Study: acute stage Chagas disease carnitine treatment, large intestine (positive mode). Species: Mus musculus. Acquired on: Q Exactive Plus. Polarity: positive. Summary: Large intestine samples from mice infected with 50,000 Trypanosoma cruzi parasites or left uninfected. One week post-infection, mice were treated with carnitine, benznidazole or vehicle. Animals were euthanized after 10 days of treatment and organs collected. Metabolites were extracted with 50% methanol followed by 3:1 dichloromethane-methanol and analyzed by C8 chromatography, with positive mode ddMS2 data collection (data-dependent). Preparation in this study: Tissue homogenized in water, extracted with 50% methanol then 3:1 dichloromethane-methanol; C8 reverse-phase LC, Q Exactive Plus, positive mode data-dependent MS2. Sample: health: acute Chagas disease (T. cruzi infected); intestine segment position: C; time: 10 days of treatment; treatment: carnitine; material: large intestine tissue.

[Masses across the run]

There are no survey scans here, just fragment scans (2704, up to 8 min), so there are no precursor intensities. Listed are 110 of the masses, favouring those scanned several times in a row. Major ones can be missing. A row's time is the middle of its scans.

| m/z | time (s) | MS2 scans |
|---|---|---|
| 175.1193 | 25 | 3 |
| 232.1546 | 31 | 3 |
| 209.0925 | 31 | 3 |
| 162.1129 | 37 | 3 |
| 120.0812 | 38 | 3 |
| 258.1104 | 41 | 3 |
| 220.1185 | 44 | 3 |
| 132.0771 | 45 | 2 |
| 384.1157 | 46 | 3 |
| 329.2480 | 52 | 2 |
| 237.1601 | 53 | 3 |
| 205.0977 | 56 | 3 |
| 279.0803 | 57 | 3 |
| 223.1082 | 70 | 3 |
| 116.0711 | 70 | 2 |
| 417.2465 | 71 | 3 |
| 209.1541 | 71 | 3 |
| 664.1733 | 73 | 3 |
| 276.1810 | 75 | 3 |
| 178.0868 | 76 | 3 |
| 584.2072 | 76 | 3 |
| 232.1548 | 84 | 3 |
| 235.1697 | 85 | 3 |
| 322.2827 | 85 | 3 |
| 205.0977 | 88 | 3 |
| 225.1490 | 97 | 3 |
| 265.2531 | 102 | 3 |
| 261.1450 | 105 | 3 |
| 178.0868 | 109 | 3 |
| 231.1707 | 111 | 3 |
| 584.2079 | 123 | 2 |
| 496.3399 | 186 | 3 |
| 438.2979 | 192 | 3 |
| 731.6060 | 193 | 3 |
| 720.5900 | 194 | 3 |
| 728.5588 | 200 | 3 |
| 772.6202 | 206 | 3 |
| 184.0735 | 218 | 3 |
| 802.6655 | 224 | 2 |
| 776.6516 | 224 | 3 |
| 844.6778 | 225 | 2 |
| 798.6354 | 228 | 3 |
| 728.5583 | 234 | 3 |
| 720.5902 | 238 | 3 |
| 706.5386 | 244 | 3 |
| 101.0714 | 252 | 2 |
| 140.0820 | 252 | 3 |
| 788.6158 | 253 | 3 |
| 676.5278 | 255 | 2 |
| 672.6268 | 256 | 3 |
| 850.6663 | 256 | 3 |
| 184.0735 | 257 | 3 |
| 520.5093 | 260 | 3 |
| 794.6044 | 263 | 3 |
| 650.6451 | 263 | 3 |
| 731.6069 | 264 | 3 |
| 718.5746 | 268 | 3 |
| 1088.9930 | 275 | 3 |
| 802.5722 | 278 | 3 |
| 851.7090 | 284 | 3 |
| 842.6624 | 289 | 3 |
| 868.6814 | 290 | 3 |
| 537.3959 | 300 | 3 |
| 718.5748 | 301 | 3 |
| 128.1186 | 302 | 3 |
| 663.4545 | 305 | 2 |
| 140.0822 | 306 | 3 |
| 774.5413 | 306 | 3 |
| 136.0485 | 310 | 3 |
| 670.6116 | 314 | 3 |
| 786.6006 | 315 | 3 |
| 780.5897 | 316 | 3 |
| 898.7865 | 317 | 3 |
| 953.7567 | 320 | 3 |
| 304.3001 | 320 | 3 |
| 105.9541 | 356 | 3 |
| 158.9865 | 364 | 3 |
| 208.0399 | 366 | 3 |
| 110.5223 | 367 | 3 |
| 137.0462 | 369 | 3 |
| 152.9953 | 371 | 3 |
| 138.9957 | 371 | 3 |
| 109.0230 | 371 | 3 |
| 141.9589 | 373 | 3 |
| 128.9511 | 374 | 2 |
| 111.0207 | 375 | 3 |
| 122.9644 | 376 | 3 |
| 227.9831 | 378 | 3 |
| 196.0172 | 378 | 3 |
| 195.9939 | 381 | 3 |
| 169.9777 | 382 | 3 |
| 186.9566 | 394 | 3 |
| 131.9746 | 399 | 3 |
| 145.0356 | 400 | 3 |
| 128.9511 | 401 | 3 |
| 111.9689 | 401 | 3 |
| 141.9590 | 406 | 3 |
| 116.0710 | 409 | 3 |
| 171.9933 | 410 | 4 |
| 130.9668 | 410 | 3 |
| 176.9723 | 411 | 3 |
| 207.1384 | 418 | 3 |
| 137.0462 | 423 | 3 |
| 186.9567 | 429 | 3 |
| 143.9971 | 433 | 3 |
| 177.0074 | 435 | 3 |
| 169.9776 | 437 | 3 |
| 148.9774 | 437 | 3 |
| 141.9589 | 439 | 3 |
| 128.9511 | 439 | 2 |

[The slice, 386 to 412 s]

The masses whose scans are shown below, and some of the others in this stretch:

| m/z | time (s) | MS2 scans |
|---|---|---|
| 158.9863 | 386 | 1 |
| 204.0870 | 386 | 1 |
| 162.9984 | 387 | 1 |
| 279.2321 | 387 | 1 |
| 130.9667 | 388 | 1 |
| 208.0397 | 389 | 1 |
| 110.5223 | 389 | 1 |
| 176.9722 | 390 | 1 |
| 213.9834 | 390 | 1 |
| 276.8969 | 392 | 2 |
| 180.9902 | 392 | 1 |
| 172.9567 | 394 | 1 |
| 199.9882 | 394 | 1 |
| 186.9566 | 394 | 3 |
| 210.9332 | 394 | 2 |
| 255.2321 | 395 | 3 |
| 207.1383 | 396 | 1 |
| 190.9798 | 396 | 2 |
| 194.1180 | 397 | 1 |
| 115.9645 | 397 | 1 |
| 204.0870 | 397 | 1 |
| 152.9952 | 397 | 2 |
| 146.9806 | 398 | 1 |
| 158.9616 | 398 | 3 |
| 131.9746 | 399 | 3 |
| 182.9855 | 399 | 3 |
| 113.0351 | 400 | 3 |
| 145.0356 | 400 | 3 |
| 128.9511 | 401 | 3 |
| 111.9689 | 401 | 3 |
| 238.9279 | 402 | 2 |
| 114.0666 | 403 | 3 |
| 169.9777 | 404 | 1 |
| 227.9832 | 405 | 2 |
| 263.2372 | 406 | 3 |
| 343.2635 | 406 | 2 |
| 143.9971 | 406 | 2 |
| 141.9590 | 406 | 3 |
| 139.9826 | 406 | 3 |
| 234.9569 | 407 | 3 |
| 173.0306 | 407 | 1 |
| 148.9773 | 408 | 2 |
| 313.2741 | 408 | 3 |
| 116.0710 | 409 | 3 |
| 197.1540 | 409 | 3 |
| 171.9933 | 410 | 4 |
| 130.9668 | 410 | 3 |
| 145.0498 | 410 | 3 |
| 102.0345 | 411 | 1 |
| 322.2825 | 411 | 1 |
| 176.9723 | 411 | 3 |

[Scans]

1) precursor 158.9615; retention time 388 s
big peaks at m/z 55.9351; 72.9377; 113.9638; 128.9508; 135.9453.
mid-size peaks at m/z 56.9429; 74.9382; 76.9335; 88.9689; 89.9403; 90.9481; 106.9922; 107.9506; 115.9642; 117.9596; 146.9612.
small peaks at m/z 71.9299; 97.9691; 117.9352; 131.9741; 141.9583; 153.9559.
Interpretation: Reads as salt cluster ion. Estimated probability 0.80.

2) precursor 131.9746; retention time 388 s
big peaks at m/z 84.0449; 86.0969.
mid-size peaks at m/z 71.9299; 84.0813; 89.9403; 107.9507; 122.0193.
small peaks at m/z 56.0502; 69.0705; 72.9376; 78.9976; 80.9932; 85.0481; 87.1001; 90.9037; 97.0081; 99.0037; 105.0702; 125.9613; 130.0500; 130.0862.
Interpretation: Unknown.

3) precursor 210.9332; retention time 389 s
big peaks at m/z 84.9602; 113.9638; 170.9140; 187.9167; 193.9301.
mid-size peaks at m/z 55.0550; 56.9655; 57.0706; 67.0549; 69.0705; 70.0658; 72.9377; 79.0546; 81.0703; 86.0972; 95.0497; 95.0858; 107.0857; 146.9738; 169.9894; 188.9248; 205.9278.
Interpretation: Reads as inorganic or metal-containing ion. A better scan would help confirm this. Estimated probability 0.78.

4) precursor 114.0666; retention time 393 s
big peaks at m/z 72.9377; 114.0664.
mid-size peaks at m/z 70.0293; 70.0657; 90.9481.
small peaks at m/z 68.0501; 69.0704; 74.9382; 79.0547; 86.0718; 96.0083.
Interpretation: Ion formula probably C4H8N3O+.

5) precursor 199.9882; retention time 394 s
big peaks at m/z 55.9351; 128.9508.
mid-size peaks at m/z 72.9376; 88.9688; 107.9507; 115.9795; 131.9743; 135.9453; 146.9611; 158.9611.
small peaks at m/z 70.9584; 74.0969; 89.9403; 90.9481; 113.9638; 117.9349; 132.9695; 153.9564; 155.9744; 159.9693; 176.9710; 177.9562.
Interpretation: Reads as inorganic or metal-containing ion. Estimated probability 0.80.

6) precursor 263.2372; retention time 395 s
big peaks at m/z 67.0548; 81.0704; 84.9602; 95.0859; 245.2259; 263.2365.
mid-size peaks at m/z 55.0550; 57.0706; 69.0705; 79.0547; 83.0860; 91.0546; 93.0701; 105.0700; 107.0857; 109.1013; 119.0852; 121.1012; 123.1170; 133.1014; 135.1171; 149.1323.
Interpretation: The ion is C18H31O+. Estimated probability 1.00. Likely class: Fatty Acyls.
Fragment ions: 263.2365 C18H31O+ (precursor) | 245.2259 C18H29+ loss of H2O | 149.1323 C11H17+ loss of C7H14O | 135.1171 C10H15+ loss of C8H16O | 133.1014 C10H13+ loss of C8H18O | 123.1170 C9H15+ loss of C9H16O | 121.1012 C9H13+ loss of C9H18O | 119.0852 C9H11+ loss of C9H20O | 109.1013 C8H13+ loss of C10H18O | 107.0857 C8H11+ loss of C10H20O | 105.0700 C8H9+ loss of C10H22O | 95.0859 C7H11+ loss of C11H20O | 93.0701 C7H9+ loss of C11H22O | 91.0546 C7H7+ loss of C11H24O | 83.0860 C6H11+ loss of C12H20O | 81.0704 C6H9+ loss of C12H22O | 79.0547 C6H7+ loss of C12H24O | 69.0705 C5H9+ loss of C13H22O | 67.0548 C5H7+ loss of C13H24O | 57.0706 C4H9+ | 55.0550 C4H7+

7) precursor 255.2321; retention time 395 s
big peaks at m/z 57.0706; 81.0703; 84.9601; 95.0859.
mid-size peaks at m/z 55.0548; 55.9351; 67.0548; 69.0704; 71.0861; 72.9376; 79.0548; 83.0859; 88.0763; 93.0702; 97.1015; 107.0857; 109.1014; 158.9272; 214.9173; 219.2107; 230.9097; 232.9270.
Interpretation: The ion is C16H31O2+. Estimated probability 1.00. Likely class: Fatty Acyls.
Fragment ions: 219.2107 C16H27+ loss of 2 H2O | 109.1014 C8H13+ loss of C8H18O2 | 107.0857 C8H11+ | 97.1015 C7H13+ loss of C9H18O2 | 95.0859 C7H11+ loss of C9H20O2 | 93.0702 C7H9+ | 83.0859 C6H11+ loss of C10H20O2 | 81.0703 C6H9+ loss of C10H22O2 | 79.0548 C6H7+ | 71.0861 C5H11+ loss of C11H20O2 | 69.0704 C5H9+ loss of C11H22O2 | 67.0548 C5H7+ loss of C11H24O2 | 57.0706 C4H9+ loss of C12H22O2 | 55.0548 C4H7+

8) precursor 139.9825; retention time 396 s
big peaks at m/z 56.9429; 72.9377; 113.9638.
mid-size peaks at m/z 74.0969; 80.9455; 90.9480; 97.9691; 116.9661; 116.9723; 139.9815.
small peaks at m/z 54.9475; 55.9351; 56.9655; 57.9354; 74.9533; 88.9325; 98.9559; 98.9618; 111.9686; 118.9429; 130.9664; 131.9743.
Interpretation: Reads as inorganic or metal-containing ion. Estimated probability 0.80.

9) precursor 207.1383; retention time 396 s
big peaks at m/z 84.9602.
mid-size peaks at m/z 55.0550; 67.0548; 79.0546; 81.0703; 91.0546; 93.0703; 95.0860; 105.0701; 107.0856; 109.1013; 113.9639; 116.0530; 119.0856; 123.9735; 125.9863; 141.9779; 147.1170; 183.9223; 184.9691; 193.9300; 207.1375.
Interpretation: The ion is C13H19O2+. Estimated probability 0.99.
Fragment ions: 207.1375 C13H19O2+ (precursor) | 147.1170 C11H15+ loss of C2H4O2 | 119.0856 C9H11+ loss of C4H8O2 | 109.1013 C8H13+ loss of C5H6O2 | 107.0856 C8H11+ loss of C5H8O2 | 105.0701 C8H9+ loss of C5H10O2 | 95.0860 C7H11+ loss of C6H8O2 | 93.0703 C7H9+ loss of C6H10O2 | 91.0546 C7H7+ loss of C6H12O2 | 81.0703 C6H9+ loss of C7H10O2 | 79.0546 C6H7+ loss of C7H12O2 | 67.0548 C5H7+ loss of C8H12O2 | 55.0550 C4H7+ loss of C9H12O2

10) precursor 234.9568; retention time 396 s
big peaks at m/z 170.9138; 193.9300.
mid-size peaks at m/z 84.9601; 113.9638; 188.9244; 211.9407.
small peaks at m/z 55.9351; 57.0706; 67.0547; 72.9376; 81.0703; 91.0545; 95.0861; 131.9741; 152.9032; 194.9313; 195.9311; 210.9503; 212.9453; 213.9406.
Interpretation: Reads as inorganic or metal-containing ion. Estimated probability 0.80.

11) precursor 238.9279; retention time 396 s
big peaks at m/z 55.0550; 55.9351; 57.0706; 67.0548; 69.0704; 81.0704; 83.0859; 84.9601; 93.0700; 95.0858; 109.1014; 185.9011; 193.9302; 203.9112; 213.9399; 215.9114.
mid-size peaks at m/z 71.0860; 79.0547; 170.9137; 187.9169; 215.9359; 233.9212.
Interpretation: Reads as inorganic or metal-containing ion. A better scan would help confirm this. Estimated probability 0.78.

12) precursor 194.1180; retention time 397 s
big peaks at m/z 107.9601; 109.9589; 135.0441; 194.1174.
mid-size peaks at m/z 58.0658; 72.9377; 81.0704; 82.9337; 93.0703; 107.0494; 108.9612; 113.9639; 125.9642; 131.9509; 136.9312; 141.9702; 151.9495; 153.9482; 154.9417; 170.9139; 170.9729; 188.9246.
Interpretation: Ion C11H16NO2+, likely [M+H]+ of C11H15NO2; structure open. Some main peaks are unassigned, so the spectrum may be mixed.

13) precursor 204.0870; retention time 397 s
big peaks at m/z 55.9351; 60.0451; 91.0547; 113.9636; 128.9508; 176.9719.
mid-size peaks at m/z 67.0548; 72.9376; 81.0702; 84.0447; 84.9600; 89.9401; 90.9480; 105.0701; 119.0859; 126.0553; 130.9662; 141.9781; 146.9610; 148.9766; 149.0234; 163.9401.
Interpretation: Ion formula probably C8H14NO5+. A better scan would help confirm this. Some main peaks are unassigned, so the spectrum may be mixed.

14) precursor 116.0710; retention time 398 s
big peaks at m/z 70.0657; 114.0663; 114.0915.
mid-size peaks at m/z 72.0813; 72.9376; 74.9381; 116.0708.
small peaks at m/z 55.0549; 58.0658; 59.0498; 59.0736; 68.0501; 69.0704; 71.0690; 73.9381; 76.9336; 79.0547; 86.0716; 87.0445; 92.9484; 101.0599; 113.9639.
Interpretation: Ion C5H10NO2+, likely [M+H]+ of C5H9NO2; structure open.

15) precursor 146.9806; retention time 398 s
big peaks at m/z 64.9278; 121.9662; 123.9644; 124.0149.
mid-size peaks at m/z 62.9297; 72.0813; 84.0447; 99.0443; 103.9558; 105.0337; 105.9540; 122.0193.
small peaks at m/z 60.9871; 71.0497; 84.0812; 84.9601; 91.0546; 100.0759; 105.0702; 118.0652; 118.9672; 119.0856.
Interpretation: Reads as inorganic or metal-containing ion. A better scan would help confirm this. Estimated probability 0.78.

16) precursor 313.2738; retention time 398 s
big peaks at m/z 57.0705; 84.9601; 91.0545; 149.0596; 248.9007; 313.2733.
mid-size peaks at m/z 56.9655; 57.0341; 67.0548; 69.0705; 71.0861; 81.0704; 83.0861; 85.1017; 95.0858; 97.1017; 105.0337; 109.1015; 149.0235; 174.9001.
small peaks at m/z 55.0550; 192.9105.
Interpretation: Tentatively the lipid MG 16:0 (C19H38O4, [M+H-H2O]+). Estimated probability 0.53.
Fragment ions: 313.2733 C19H37O3+ (precursor) | 109.1015 C8H13+ | 97.1017 C7H13+ | 95.0858 C7H11+ | 91.0545 C7H7+ | 85.1017 C6H13+ | 83.0861 C6H11+ | 81.0704 C6H9+ | 71.0861 C5H11+ | 69.0705 C5H9+ | 67.0548 C5H7+ | 57.0705 C4H9+ | 57.0341 C3H5O+ | 55.0550 C4H7+

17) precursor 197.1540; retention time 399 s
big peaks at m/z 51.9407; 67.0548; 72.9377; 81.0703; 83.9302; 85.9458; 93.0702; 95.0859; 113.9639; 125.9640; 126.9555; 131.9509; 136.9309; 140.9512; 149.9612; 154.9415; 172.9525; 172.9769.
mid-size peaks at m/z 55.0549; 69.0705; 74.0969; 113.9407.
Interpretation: Ion formula probably C12H21O2+. Some main peaks are unassigned, so the spectrum may be mixed.

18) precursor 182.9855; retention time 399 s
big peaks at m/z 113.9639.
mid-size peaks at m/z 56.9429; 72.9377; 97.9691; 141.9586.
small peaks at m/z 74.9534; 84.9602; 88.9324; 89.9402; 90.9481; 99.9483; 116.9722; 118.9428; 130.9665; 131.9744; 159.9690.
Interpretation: Reads as inorganic or metal-containing ion. Estimated probability 0.80.

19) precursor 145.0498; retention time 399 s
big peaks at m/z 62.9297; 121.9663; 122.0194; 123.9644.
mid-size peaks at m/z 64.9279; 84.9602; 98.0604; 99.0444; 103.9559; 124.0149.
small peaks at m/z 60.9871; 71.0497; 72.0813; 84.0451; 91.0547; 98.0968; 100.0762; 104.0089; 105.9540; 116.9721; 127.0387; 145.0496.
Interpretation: The ion is C6H9O4+. Some main peaks are unassigned, so the spectrum may be mixed.

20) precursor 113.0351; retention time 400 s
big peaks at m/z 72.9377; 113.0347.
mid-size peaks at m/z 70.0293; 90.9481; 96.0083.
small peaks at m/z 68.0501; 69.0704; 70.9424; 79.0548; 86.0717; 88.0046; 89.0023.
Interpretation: The ion is C4H5N2O2+. A better scan would help confirm this. Some main peaks are unassigned, so the spectrum may be mixed.

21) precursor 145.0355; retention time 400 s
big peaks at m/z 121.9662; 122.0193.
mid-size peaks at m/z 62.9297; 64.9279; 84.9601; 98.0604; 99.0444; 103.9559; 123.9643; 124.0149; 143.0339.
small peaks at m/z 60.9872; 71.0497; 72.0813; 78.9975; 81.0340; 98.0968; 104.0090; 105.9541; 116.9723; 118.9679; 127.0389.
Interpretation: Small ions: 99.0444 C5H7O2+.

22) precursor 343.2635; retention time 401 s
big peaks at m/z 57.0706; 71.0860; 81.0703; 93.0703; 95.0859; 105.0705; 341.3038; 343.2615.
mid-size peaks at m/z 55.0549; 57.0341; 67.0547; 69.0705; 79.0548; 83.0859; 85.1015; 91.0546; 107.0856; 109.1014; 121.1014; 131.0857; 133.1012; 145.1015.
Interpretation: Small ions: 145.1015 C11H13+, 133.1012 C10H13+, 131.0857 C10H11+, 121.1014 C9H13+, 109.1014 C8H13+, 107.0856 C8H11+, 105.0705 C8H9+, 95.0859 C7H11+, 93.0703 C7H9+, 91.0546 C7H7+, 85.1015 C6H13+, 83.0859 C6H11+, 81.0703 C6H9+, 79.0548 C6H7+, 71.0860 C5H11+, 69.0705 C5H9+, 67.0547 C5H7+, 57.0706 C4H9+, 57.0341 C3H5O+, 55.0549 C4H7+. Often a marker: 91.0546 (benzyl or tropylium); isomers are possible.

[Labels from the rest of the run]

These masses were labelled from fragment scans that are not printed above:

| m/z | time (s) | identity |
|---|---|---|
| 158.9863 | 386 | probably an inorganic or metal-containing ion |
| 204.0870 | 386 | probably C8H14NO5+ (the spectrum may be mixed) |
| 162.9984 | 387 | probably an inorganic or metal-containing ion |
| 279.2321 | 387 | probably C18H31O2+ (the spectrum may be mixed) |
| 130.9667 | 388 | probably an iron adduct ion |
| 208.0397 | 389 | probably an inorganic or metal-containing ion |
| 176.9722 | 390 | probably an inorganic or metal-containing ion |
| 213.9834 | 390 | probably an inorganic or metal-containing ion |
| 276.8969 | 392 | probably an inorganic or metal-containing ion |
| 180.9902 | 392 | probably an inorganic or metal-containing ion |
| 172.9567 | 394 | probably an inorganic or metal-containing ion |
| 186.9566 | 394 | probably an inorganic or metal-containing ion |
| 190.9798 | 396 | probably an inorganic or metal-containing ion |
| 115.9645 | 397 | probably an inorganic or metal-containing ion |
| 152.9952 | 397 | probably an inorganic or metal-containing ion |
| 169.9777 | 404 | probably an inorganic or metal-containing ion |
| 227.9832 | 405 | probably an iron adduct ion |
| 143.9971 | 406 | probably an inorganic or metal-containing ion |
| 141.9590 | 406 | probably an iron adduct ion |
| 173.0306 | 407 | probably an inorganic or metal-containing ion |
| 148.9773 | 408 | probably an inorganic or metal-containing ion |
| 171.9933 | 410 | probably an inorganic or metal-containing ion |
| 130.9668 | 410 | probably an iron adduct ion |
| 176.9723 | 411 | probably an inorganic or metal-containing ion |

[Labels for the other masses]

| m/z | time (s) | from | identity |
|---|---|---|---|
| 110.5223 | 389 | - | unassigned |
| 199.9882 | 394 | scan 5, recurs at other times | probably an inorganic or metal-containing ion (perhaps background, or a peak's tail) |
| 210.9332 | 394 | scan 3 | probably an inorganic or metal-containing ion |
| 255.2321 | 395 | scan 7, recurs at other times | C16H31O2+ (perhaps background, or a peak's tail) |
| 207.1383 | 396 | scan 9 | C13H19O2+ |
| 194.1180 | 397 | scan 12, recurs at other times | probably C11H15NO2 [M+H]+ (the spectrum may be mixed) (perhaps background, or a peak's tail) |
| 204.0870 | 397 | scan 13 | tentatively C8H14NO5+ (the spectrum may be mixed) |
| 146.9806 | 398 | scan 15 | probably an inorganic or metal-containing ion |
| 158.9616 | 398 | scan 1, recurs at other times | probably a salt cluster ion (perhaps background, or a peak's tail) |
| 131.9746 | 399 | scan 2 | unassigned |
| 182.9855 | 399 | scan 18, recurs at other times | probably an inorganic or metal-containing ion (perhaps background, or a peak's tail) |
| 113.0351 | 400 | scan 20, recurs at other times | probably C4H5N2O2+ (the spectrum may be mixed) (perhaps background, or a peak's tail) |
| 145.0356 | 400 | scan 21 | unassigned |
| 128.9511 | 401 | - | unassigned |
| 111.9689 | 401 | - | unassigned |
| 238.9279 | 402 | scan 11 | probably an inorganic or metal-containing ion |
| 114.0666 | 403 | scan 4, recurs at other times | tentatively C4H8N3O+ (perhaps background, or a peak's tail) |
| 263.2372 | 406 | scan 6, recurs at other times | C18H31O+ (perhaps background, or a peak's tail) |
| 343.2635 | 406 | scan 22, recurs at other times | unassigned (perhaps background, or a peak's tail) |
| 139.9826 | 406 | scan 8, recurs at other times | probably an inorganic or metal-containing ion (perhaps background, or a peak's tail) |
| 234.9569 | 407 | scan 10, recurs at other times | probably an inorganic or metal-containing ion (perhaps background, or a peak's tail) |
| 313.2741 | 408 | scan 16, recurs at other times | tentatively MG 16:0, C19H38O4 [M+H-H2O]+ (perhaps background, or a peak's tail) |
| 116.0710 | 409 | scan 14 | probably C5H9NO2 [M+H]+ |
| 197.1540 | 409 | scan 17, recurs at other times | tentatively C12H21O2+ (the spectrum may be mixed) (perhaps background, or a peak's tail) |
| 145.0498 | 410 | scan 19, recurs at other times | probably C6H9O4+ (the spectrum may be mixed) (perhaps background, or a peak's tail) |
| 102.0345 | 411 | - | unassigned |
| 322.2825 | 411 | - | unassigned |